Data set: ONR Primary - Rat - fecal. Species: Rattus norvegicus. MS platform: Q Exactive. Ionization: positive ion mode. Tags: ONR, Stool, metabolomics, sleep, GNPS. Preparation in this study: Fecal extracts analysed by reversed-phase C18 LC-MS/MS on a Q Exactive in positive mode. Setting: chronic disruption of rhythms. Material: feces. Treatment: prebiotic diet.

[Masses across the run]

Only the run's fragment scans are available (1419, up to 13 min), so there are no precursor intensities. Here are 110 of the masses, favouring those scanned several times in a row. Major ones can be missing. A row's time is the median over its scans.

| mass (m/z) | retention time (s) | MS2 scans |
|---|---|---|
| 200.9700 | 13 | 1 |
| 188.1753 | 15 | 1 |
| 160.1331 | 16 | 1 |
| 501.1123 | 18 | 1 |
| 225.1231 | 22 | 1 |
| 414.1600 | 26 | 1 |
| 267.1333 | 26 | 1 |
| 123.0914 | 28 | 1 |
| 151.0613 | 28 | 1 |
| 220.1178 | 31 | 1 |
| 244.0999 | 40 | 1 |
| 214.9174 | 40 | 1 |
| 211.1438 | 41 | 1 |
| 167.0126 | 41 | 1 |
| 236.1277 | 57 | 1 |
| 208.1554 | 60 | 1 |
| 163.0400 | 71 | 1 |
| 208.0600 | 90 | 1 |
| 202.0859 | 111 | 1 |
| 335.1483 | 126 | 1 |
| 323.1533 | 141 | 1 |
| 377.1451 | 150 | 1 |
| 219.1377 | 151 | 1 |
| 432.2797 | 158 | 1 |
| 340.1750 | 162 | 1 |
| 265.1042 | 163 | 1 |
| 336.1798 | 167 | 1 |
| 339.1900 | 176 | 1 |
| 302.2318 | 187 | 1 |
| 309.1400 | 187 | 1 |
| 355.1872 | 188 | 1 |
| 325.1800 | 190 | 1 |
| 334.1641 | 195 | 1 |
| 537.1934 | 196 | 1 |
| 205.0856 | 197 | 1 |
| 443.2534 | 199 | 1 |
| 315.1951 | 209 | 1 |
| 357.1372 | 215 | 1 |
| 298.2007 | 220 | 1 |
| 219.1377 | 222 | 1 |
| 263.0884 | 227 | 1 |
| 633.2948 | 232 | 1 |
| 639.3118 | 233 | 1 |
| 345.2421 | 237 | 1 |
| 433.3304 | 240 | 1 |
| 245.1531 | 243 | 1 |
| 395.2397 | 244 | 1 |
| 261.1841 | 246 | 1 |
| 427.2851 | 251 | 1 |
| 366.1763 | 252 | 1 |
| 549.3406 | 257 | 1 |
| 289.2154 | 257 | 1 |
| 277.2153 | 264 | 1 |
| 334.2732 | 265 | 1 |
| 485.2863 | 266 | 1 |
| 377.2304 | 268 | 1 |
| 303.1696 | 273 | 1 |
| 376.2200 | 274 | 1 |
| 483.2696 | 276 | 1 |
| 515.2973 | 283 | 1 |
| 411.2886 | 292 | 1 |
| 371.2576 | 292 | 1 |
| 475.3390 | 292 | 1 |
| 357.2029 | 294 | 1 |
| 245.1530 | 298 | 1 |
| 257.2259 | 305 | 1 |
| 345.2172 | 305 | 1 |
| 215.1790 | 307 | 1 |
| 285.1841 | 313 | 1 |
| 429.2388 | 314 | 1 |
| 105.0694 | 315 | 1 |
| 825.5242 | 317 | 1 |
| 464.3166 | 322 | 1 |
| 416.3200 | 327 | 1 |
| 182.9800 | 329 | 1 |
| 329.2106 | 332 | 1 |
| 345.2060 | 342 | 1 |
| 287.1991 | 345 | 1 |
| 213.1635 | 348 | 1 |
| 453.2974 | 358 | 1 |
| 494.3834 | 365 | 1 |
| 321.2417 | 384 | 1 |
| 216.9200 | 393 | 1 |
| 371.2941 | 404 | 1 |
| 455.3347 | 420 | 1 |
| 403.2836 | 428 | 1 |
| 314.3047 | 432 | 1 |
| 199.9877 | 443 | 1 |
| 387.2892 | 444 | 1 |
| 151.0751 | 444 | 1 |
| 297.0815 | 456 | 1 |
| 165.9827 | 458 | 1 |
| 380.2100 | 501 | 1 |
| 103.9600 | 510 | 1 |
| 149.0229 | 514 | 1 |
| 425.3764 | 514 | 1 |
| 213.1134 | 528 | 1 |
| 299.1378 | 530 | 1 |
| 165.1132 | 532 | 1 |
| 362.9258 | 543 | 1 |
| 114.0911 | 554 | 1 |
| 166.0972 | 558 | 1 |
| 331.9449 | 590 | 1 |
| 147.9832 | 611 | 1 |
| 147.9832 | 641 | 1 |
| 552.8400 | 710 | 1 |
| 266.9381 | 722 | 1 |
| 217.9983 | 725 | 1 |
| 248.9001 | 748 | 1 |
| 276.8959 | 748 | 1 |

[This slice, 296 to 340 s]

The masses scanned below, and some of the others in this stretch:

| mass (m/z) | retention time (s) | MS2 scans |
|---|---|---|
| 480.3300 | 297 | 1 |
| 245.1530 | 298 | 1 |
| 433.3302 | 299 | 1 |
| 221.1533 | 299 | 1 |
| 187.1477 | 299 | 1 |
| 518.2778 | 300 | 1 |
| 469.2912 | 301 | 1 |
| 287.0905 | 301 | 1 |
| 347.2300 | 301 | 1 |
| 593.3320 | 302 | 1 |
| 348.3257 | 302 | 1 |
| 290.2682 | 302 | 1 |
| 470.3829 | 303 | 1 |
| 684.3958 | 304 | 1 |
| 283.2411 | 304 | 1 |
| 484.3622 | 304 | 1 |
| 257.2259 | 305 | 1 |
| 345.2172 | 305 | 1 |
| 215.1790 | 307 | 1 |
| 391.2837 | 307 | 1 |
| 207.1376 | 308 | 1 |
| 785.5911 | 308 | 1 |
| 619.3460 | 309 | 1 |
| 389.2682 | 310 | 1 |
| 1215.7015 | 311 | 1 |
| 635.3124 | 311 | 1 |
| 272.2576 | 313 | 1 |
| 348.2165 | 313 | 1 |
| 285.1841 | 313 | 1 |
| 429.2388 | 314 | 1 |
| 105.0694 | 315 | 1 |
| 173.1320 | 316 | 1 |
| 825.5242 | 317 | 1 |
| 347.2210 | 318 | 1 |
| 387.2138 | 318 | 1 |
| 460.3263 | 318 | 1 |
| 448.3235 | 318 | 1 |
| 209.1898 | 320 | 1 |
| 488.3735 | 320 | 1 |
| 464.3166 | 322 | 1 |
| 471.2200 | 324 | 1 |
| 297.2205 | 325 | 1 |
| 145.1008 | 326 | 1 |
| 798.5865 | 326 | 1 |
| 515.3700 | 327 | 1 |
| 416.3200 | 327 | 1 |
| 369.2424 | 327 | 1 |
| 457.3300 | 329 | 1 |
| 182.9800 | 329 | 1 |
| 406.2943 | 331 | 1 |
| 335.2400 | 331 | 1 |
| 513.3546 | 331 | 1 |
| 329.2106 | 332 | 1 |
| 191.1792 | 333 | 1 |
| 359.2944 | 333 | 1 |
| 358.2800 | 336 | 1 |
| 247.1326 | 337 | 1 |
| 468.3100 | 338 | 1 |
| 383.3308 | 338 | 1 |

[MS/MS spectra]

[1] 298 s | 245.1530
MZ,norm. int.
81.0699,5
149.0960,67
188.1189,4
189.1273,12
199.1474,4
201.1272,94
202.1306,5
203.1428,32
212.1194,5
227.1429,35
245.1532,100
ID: The ion is C16H21O2+.
Assigned peaks:
  81.0699 = C6H9+
  149.0960 = C10H13O+ (loss of C6H8O)
  189.1273 = C13H17O+ (loss of C3H4O)
  199.1474 = C15H19+ (loss of CH2O2)
  201.1272 = C14H17O+ (loss of C2H4O)
  203.1428 = C14H19O+ (loss of C2H2O)
  227.1429 = C16H19O+ (loss of H2O)
  245.1532 = C16H21O2+ precursor

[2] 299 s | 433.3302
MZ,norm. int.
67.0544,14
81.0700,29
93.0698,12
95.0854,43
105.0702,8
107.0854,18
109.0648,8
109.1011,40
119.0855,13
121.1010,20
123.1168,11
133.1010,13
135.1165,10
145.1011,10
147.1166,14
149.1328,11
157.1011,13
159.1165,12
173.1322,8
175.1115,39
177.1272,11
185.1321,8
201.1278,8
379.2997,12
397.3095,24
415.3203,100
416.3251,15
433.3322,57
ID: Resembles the [M+H-H2O]+ spectrum of Deoxycholic acid (CC(CCC(=O)O)C1CCC2C3CCC4CC(O)CCC4(C)C3CC(O)C12C, m/z 375.2894); the precursor differs by +C3H6O. That gives C27H45O4+. The link is tentative.
Assigned peaks:
  67.0544 = C5H7+
  81.0700 = C6H9+
  93.0698 = C7H9+
  95.0854 = C7H11+
  105.0702 = C8H9+
  107.0854 = C8H11+
  109.1011 = C8H13+
  119.0855 = C9H11+
  121.1010 = C9H13+
  123.1168 = C9H15+
  133.1010 = C10H13+
  135.1165 = C10H15+
  145.1011 = C11H13+
  147.1166 = C11H15+
  149.1328 = C11H17+
  157.1011 = C12H13+
  159.1165 = C12H15+
  173.1322 = C13H17+
  177.1272 = C12H17O+
  185.1321 = C14H17+
  201.1278 = C14H17O+
  379.2997 = C27H39O+ (loss of 3 H2O)
  397.3095 = C27H41O2+ (loss of 2 H2O)
  415.3203 = C27H43O3+ (loss of H2O)
  433.3322 = C27H45O4+ precursor

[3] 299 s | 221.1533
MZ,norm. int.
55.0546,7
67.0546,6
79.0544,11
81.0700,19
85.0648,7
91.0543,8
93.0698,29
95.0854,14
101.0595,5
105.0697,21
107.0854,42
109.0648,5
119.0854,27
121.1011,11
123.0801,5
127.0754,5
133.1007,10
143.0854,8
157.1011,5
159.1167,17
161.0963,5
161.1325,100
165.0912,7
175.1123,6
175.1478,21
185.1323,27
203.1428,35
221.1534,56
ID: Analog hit: Walleminone | C=C1CC(O)C(O)C(C)C(=O)CC2C1CC2(C)C | [M+H-H2O]+ | delta -14.0157 | -CH2. Ion formula C14H21O2+. The scaffold is a hypothesis.
Assigned peaks:
  55.0546 = C4H7+
  67.0546 = C5H7+
  79.0544 = C6H7+
  81.0700 = C6H9+
  91.0543 = C7H7+
  93.0698 = C7H9+
  95.0854 = C7H11+
  105.0697 = C8H9+
  107.0854 = C8H11+
  109.0648 = C7H9O+
  119.0854 = C9H11+
  121.1011 = C9H13+
  123.0801 = C8H11O+ (loss of C6H10O)
  127.0754 = C7H11O2+ (loss of C7H10)
  133.1007 = C10H13+ (loss of C4H8O2)
  143.0854 = C11H11+
  157.1011 = C12H13+
  159.1167 = C12H15+ (loss of C2H6O2)
  161.0963 = C11H13O+ (loss of C3H8O)
  161.1325 = C12H17+ (loss of C2H4O2)
  165.0912 = C10H13O2+ (loss of C4H8)
  175.1123 = C12H15O+ (loss of C2H6O)
  175.1478 = C13H19+ (loss of CH2O2)
  185.1323 = C14H17+ (loss of 2 H2O)
  203.1428 = C14H19O+ (loss of H2O)
  221.1534 = C14H21O2+ precursor

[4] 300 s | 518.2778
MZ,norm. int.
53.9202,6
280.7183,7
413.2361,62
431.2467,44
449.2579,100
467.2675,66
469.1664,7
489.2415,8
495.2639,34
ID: Ranked ion formulas (unconfirmed): C25H46NO6P2+, score 0.11.

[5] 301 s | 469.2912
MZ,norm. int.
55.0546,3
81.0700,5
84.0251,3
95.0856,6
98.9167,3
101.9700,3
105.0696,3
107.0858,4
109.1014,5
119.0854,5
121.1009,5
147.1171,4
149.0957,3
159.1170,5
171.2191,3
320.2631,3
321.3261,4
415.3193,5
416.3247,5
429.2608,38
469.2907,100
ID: The ion is C27H42NaO5+. Another ion of the same compound would help confirm this.
Assigned peaks:
  55.0546 = C4H7+
  81.0700 = C6H9+
  95.0856 = C7H11+
  105.0696 = C8H9+
  107.0858 = C8H11+
  109.1014 = C8H13+
  119.0854 = C9H11+
  121.1009 = C9H13+
  147.1171 = C11H15+
  149.0957 = C10H13O+
  159.1170 = C12H15+
  429.2608 = C24H38NaO5+ (loss of C3H4)
  469.2907 = C27H42NaO5+ precursor

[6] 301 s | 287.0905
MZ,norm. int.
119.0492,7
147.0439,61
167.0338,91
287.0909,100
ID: [M+H]+, C16H14O5, Oc1cc(OC)cc2c1C(=O)CC(c1ccc(O)cc1)O2, Sakuranetin [level 2].
Assigned peaks:
  119.0492 = C8H7O+
  147.0439 = C9H7O2+
  167.0338 = C8H7O4+
  287.0909 = C16H15O5+ precursor

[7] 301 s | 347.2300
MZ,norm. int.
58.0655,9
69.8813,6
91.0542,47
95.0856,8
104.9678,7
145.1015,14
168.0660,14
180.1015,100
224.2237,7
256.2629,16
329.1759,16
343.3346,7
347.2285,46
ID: Fragments with one fitting formula: 168.0660 C8H10NO3+, 145.1015 C11H13+, 95.0856 C7H11+, 91.0542 C7H7+, 58.0655 C3H8N+. Possible markers: 91.0542 (benzyl or tropylium).

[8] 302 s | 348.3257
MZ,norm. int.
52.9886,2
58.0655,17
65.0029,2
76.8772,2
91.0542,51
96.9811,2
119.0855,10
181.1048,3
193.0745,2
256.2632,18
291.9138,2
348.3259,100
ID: C23H42NO+; most likely C23H42NO as [M]+. No structure assigned.
Assigned peaks:
  58.0655 = C3H8N+
  91.0542 = C7H7+
  119.0855 = C9H11+
  256.2632 = C16H34NO+ (loss of C7H8)
  348.3259 = C23H42NO+ precursor
Structure candidates for C23H42NO [M]+, most likely first:
  C[N+](C)(CCCCCCCCCCCCCCO)Cc1ccccc1 (in silico) 0.18
  other 0.82

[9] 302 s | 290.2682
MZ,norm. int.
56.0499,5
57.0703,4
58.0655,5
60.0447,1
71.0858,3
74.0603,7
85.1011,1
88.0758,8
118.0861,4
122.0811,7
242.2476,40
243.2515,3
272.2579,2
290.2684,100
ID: C16H36NO3+; most likely C16H35NO3 as [M+H]+. No structure assigned.
Assigned peaks:
  56.0499 = C3H6N+
  57.0703 = C4H9+
  58.0655 = C3H8N+
  71.0858 = C5H11+
  74.0603 = C3H8NO+
  88.0758 = C4H10NO+
  118.0861 = C5H12NO2+
  122.0811 = C4H12NO3+
  242.2476 = C15H32NO+ (loss of CH4O2)
  272.2579 = C16H34NO2+ (loss of H2O)
  290.2684 = C16H36NO3+ precursor
Structure candidates for C16H35NO3 [M+H]+, most likely first:
  N,N-bis(2-hydroxyethyl)dodecan-1-amine oxide, CCCCCCCCCCCC[N+]([O-])(CCO)CCO 0.49
  other 0.51

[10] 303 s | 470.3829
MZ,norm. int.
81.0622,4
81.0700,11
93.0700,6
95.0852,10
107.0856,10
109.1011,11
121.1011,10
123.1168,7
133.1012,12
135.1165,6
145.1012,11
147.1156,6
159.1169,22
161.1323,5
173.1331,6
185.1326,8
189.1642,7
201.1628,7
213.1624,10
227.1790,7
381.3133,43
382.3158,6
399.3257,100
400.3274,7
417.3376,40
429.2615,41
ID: C27H52NO5+; most likely C27H48O5 as [M+NH4]+. No structure assigned.
Assigned peaks:
  81.0700 = C6H9+
  93.0700 = C7H9+
  95.0852 = C7H11+
  107.0856 = C8H11+
  109.1011 = C8H13+
  121.1011 = C9H13+
  123.1168 = C9H15+
  133.1012 = C10H13+
  135.1165 = C10H15+
  145.1012 = C11H13+
  159.1169 = C12H15+
  161.1323 = C12H17+
  173.1331 = C13H17+
  185.1326 = C14H17+
  189.1642 = C14H21+
  201.1628 = C15H21+
  227.1790 = C17H23+
  399.3257 = C27H43O2+
  417.3376 = C27H45O3+ (loss of 2 H2O + NH3)
Structure candidates for C27H48O5 [M+NH4]+, most likely first:
  5beta-Bufol, CC(CCCC(C)(O)CO)C1CCC2C3C(O)CC4CC(O)CCC4(C)C3CC(O)C12C 0.14
  5b-Cholestane-3a,7a,12a,24,25-pentol, CC(CCC(O)C(C)(C)O)C1CCC2C3C(O)CC4CC(O)CCC4(C)C3CC(O)C12C 0.08
  5b-Cholestane-3a,7a,12a,23R,25-pentol, CC(CC(O)CC(C)(C)O)C1CCC2C3C(O)CC4CC(O)CCC4(C)C3CC(O)C12C 0.05
  5beta-cholestane-3alpha,7alpha,12alpha,24,26-pentol, CC(CO)C(O)CCC(C)C1CCC2C3C(O)CC4CC(O)CCC4(C)C3CC(O)C12C 0.04
  other 0.69

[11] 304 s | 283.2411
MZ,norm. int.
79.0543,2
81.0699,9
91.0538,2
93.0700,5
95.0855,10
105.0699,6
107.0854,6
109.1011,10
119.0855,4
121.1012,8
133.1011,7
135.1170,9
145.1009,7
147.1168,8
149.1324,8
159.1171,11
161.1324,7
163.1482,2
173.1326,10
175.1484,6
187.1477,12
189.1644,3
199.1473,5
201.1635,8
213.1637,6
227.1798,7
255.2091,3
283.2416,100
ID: The ion is C21H31+.
Assigned peaks:
  79.0543 = C6H7+
  81.0699 = C6H9+
  91.0538 = C7H7+
  93.0700 = C7H9+
  95.0855 = C7H11+
  105.0699 = C8H9+
  107.0854 = C8H11+
  109.1011 = C8H13+
  119.0855 = C9H11+
  121.1012 = C9H13+
  133.1011 = C10H13+
  135.1170 = C10H15+
  145.1009 = C11H13+
  147.1168 = C11H15+
  149.1324 = C11H17+
  159.1171 = C12H15+
  161.1324 = C12H17+
  163.1482 = C12H19+
  173.1326 = C13H17+
  175.1484 = C13H19+
  187.1477 = C14H19+ (loss of C7H12)
  189.1644 = C14H21+ (loss of C7H10)
  199.1473 = C15H19+ (loss of C6H12)
  201.1635 = C15H21+ (loss of C6H10)
  213.1637 = C16H21+ (loss of C5H10)
  227.1798 = C17H23+ (loss of C4H8)
  283.2416 = C21H31+ precursor
Structure candidates for C21H34O2 [M+H-2H2O]+, most likely first:
  C=CC1CCC2C3C(O)CC4CC(O)CCC4(C)C3CCC12C 0.08
  C=CC1CCC2C3CCC4CC(O)CCC4(C)C3CC(O)C12C 0.08
  pregnenediol, CC(O)C1CCC2C3CC=C4CC(O)CCC4(C)C3CCC12C 0.05
  other 0.79

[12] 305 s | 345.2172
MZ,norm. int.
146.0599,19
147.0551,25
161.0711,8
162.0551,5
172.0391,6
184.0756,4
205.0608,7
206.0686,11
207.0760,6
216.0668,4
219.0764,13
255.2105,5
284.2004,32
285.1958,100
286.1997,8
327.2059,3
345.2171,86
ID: C20H29N2O3+; most likely C20H28N2O3 as [M+H]+. No structure assigned.
Assigned peaks:
  146.0599 = C9H8NO+
  147.0551 = C8H7N2O+
  161.0711 = C9H9N2O+
  162.0551 = C9H8NO2+
  172.0391 = C10H6NO2+
  184.0756 = C12H10NO+
  205.0608 = C10H9N2O3+
  206.0686 = C10H10N2O3+•
  207.0760 = C10H11N2O3+
  219.0764 = C11H11N2O3+
  255.2105 = C19H27+ (loss of CH2N2O3)
  284.2004 = C19H26NO+ (loss of CH3NO2)
  285.1958 = C18H25N2O+ (loss of C2H4O2)
  345.2171 = C20H29N2O3+ precursor

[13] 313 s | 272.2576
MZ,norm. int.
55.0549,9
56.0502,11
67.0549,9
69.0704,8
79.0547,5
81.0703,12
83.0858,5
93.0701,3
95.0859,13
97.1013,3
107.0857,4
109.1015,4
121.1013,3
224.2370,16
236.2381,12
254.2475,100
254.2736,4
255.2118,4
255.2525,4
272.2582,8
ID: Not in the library, but it fragments like SPB 17:1;O2 offset by -14.0157 = -CH2. Formula C16H33NO2, [M+H]+. The formula is firmer than the structure.
Assigned peaks:
  55.0549 = C4H7+
  56.0502 = C3H6N+
  67.0549 = C5H7+
  69.0704 = C5H9+
  79.0547 = C6H7+
  81.0703 = C6H9+
  83.0858 = C6H11+
  93.0701 = C7H9+
  95.0859 = C7H11+
  97.1013 = C7H13+
  107.0857 = C8H11+
  109.1015 = C8H13+
  121.1013 = C9H13+
  224.2370 = C15H30N+ (loss of CH4O2)
  236.2381 = C16H30N+ (loss of 2 H2O)
  254.2475 = C16H32NO+ (loss of H2O)
  272.2582 = C16H34NO2+ precursor

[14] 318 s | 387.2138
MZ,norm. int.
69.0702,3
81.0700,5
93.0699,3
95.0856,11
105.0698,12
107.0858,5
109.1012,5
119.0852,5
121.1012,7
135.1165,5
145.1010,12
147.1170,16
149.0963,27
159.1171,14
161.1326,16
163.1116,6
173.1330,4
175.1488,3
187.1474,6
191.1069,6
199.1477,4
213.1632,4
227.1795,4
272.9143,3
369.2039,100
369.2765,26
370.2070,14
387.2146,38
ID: C21H32NaO5+; most likely C21H32O5 as [M+Na]+. No structure assigned.
Assigned peaks:
  81.0700 = C6H9+
  95.0856 = C7H11+
  105.0698 = C8H9+
  107.0858 = C8H11+
  109.1012 = C8H13+
  119.0852 = C9H11+
  121.1012 = C9H13+
  135.1165 = C10H15+
  145.1010 = C11H13+
  147.1170 = C11H15+
  149.0963 = C10H13O+
  159.1171 = C12H15+
  161.1326 = C12H17+
  163.1116 = C11H15O+
  187.1474 = C14H19+
  191.1069 = C12H15O2+
  199.1477 = C15H19+
  369.2039 = C21H30NaO4+ (loss of H2O)
  387.2146 = C21H32NaO5+ precursor
Structure candidates for C21H32O5 [M+Na]+, most likely first:
  Tetrahydrocortisone, CC12CCC(O)CC1CCC1C2C(=O)CC2(C)C1CCC2(O)C(=O)CO 0.38
  Tetrahydroaldosterone, CC12CCC(O)CC1CCC1C2C2CC3(C(O)O2)C(C(=O)CO)CCC13 0.10
  Insignin A, CC(=O)C1COC(O)C2(O)C3CC=C4CC(O)CCC4(C)C3CCC12C 0.04
  other 0.48

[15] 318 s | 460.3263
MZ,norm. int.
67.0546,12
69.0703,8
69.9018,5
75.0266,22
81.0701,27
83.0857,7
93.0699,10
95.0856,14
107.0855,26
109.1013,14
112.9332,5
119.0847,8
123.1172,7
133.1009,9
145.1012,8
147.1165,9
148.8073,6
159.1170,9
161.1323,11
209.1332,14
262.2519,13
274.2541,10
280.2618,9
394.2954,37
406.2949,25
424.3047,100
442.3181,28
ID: C24H46NO7+ fits the precursor's mass; [M+H]+ of C24H45NO7. Structure not assigned.
Assigned peaks:
  67.0546 = C5H7+
  69.0703 = C5H9+
  81.0701 = C6H9+
  83.0857 = C6H11+
  93.0699 = C7H9+
  95.0856 = C7H11+
  107.0855 = C8H11+
  109.1013 = C8H13+
  119.0847 = C9H11+
  123.1172 = C9H15+
  133.1009 = C10H13+
  145.1012 = C11H13+
  147.1165 = C11H15+
  159.1170 = C12H15+
  161.1323 = C12H17+
  209.1332 = C16H17+
  262.2519 = C18H32N+
  394.2954 = C23H40NO4+
  406.2949 = C24H40NO4+ (loss of 3 H2O)
  424.3047 = C24H42NO5+ (loss of 2 H2O)

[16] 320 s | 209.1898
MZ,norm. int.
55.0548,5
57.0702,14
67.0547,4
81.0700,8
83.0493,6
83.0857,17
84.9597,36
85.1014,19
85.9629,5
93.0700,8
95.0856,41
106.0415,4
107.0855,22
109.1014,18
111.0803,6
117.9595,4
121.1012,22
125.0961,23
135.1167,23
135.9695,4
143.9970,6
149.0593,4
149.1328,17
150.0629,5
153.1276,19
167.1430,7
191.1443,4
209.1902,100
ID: The ion is C14H25O+.
Assigned peaks:
  55.0548 = C4H7+
  57.0702 = C4H9+
  67.0547 = C5H7+
  81.0700 = C6H9+
  83.0493 = C5H7O+
  83.0857 = C6H11+
  85.1014 = C6H13+
  93.0700 = C7H9+
  95.0856 = C7H11+
  107.0855 = C8H11+
  109.1014 = C8H13+
  111.0803 = C7H11O+ (loss of C7H14)
  121.1012 = C9H13+ (loss of C5H12O)
  125.0961 = C8H13O+ (loss of C6H12)
  135.1167 = C10H15+ (loss of C4H10O)
  149.1328 = C11H17+ (loss of C3H8O)
  153.1276 = C10H17O+ (loss of C4H8)
  167.1430 = C11H19O+ (loss of C3H6)
  209.1902 = C14H25O+ precursor

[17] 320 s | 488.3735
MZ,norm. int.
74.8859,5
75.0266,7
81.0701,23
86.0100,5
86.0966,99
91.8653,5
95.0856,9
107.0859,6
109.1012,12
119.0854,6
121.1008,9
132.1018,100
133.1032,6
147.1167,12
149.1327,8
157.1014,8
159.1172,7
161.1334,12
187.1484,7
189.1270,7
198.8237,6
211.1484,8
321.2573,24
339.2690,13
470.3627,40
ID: The ion is C30H50NO4+.
Assigned peaks:
  81.0701 = C6H9+
  86.0966 = C5H12N+
  95.0856 = C7H11+
  107.0859 = C8H11+
  109.1012 = C8H13+
  119.0854 = C9H11+
  121.1008 = C9H13+
  132.1018 = C6H14NO2+
  147.1167 = C11H15+
  149.1327 = C11H17+
  157.1014 = C12H13+
  159.1172 = C12H15+
  161.1334 = C12H17+
  187.1484 = C14H19+
  189.1270 = C13H17O+
  211.1484 = C16H19+
  339.2690 = C24H35O+
  470.3627 = C30H48NO3+ (loss of H2O)

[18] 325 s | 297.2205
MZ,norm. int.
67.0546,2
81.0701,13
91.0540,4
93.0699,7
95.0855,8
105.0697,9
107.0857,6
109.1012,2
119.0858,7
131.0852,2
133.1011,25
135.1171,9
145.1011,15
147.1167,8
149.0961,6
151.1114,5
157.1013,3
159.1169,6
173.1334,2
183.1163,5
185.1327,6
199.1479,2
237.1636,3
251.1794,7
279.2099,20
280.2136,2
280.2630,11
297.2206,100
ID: Ion formula probably C21H29O+.
Assigned peaks:
  67.0546 = C5H7+
  81.0701 = C6H9+
  91.0540 = C7H7+
  93.0699 = C7H9+
  95.0855 = C7H11+
  105.0697 = C8H9+
  107.0857 = C8H11+
  109.1012 = C8H13+
  119.0858 = C9H11+
  131.0852 = C10H11+
  133.1011 = C10H13+
  135.1171 = C10H15+
  145.1011 = C11H13+
  147.1167 = C11H15+
  149.0961 = C10H13O+
  151.1114 = C10H15O+
  157.1013 = C12H13+
  159.1169 = C12H15+
  173.1334 = C13H17+
  183.1163 = C14H15+
  185.1327 = C14H17+
  199.1479 = C15H19+ (loss of C6H10O)
  237.1636 = C18H21+ (loss of C3H8O)
  251.1794 = C19H23+ (loss of C2H6O)
  279.2099 = C21H27+ (loss of H2O)
  297.2206 = C21H29O+ precursor
Structure candidates for C21H28O [M+H]+, most likely first:
  C#CC1(O)CCC2C3CC=C4C=CCCC4C3CCC21CC 0.11
  other 0.89

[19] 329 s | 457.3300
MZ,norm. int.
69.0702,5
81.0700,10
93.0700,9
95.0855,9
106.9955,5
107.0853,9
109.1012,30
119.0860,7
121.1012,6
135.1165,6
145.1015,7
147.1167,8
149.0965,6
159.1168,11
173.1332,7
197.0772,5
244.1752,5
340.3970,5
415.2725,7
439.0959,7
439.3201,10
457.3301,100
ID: Ion formula probably C29H45O4+.
Assigned peaks:
  69.0702 = C5H9+
  81.0700 = C6H9+
  93.0700 = C7H9+
  95.0855 = C7H11+
  107.0853 = C8H11+
  109.1012 = C8H13+
  119.0860 = C9H11+
  121.1012 = C9H13+
  135.1165 = C10H15+
  145.1015 = C11H13+
  147.1167 = C11H15+
  149.0965 = C10H13O+
  159.1168 = C12H15+
  173.1332 = C13H17+
  439.3201 = C29H43O3+ (loss of H2O)
  457.3301 = C29H45O4+ precursor

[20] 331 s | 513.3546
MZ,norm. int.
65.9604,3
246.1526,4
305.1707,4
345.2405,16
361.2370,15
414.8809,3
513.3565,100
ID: C30H50NaO5+; most likely C30H50O5 as [M+Na]+. No structure assigned.
Assigned peaks:
  345.2405 = C20H34NaO3+
  361.2370 = C22H33O4+
  513.3565 = C30H50NaO5+ precursor

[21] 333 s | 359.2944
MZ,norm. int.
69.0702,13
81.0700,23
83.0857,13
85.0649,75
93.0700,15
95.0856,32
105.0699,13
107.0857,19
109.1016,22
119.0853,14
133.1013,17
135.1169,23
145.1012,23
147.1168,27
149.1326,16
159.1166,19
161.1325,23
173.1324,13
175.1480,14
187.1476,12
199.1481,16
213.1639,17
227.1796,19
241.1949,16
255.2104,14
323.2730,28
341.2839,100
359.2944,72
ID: The ion is C24H39O2+.
Assigned peaks:
  69.0702 = C5H9+
  81.0700 = C6H9+
  83.0857 = C6H11+
  85.0649 = C5H9O+
  93.0700 = C7H9+
  95.0856 = C7H11+
  105.0699 = C8H9+
  107.0857 = C8H11+
  109.1016 = C8H13+
  119.0853 = C9H11+
  133.1013 = C10H13+
  135.1169 = C10H15+
  145.1012 = C11H13+
  147.1168 = C11H15+
  149.1326 = C11H17+
  159.1166 = C12H15+
  161.1325 = C12H17+
  173.1324 = C13H17+
  175.1480 = C13H19+
  187.1476 = C14H19+
  199.1481 = C15H19+
  213.1639 = C16H21+
  227.1796 = C17H23+
  241.1949 = C18H25+
  255.2104 = C19H27+
  323.2730 = C24H35+ (loss of 2 H2O)
  341.2839 = C24H37O+ (loss of H2O)
  359.2944 = C24H39O2+ precursor
Structure candidates, most likely first:
  CC(CCCO)C1CCC2=C3CCC4CC(O)CCC4(C)C3CC(O)C21C as [M+H-H2O]+ 0.17
  5beta-Cholane-3alpha,7alpha,12alpha,24-tetrol, CC(CCCO)C1CCC2C3C(O)CC4CC(O)CCC4(C)C3CC(O)C12C as [M+H-2H2O]+ 0.07
  other 0.76

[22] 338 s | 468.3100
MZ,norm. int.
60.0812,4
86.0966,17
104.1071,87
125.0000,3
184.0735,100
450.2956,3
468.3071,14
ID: LPC 14:0, C22H47NO7P, [M]+ (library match).
Assigned peaks:
  60.0812 = C3H10N+
  86.0966 = C5H12N+
  104.1071 = C5H14NO+
  125.0000 = C2H6O4P+
  184.0735 = C5H15NO4P+
  468.3071 = C22H47NO7P+ precursor

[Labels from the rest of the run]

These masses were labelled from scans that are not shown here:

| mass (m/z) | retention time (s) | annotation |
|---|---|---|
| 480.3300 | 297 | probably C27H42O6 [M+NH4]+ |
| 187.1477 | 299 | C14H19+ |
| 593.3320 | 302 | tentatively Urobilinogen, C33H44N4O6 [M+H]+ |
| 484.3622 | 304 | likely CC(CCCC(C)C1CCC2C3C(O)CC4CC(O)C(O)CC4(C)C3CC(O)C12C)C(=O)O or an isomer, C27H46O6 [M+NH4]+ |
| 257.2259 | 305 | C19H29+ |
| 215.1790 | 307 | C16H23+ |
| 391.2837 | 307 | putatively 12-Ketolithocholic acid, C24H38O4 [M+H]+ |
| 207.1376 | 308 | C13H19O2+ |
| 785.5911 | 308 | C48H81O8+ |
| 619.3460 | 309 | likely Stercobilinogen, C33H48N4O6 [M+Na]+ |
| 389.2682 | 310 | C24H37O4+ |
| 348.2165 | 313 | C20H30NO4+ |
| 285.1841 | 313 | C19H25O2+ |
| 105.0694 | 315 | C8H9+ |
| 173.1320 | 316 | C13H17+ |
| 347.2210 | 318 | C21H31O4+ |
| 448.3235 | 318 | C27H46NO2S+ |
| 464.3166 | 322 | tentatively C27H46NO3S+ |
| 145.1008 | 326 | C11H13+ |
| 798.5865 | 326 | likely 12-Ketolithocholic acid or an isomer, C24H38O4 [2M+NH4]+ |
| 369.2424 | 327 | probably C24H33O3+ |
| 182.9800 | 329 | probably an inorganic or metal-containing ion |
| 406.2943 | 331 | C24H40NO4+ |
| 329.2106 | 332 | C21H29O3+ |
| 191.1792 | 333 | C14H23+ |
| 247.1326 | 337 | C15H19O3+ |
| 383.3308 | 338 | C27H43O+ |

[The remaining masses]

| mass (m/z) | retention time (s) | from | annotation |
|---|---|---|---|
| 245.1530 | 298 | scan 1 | C16H21O2+ |
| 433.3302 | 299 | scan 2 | C27H45O4+ |
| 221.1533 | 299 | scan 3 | C14H21O2+ |
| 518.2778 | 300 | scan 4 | unlabelled |
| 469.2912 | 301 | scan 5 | probably C27H42NaO5+ |
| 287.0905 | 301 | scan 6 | putatively Sakuranetin, C16H14O5 [M+H]+ |
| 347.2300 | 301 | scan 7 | unlabelled |
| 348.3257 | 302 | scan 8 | probably C23H42NO [M]+ |
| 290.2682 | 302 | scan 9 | probably C16H35NO3 [M+H]+ |
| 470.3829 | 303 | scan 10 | probably C27H48O5 [M+NH4]+ |
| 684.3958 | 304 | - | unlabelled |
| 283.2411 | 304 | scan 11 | C21H31+ |
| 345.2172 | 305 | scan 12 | probably C20H28N2O3 [M+H]+ |
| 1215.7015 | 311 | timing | probably [2M+Na]+ of the molecule that gives 619.3460 (likely Stercobilinogen) |
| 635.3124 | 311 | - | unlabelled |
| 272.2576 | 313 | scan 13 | probably C16H33NO2 [M+H]+ |
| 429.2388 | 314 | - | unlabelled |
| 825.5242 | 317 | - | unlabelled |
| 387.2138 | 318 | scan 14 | probably C21H32O5 [M+Na]+ |
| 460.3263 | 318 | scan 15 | probably C24H45NO7 [M+H]+ |
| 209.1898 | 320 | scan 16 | C14H25O+ |
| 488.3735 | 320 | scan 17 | C30H50NO4+ |
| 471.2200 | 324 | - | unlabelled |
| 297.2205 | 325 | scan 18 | tentatively C21H29O+ |
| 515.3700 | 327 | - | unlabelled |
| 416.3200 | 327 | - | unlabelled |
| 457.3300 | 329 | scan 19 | tentatively C29H45O4+ |
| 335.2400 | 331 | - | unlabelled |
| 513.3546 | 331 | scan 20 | probably C30H50O5 [M+Na]+ |
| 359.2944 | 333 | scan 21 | C24H39O2+ |
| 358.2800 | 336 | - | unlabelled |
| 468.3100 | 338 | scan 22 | putatively LPC 14:0, C22H47NO7P [M]+ |

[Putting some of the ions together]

- At 309 s, 2 masses probably come from one molecule, likely Stercobilinogen (C33H48N4O6): 619.3460 [M+Na]+ and 1215.7015 [2M+Na]+.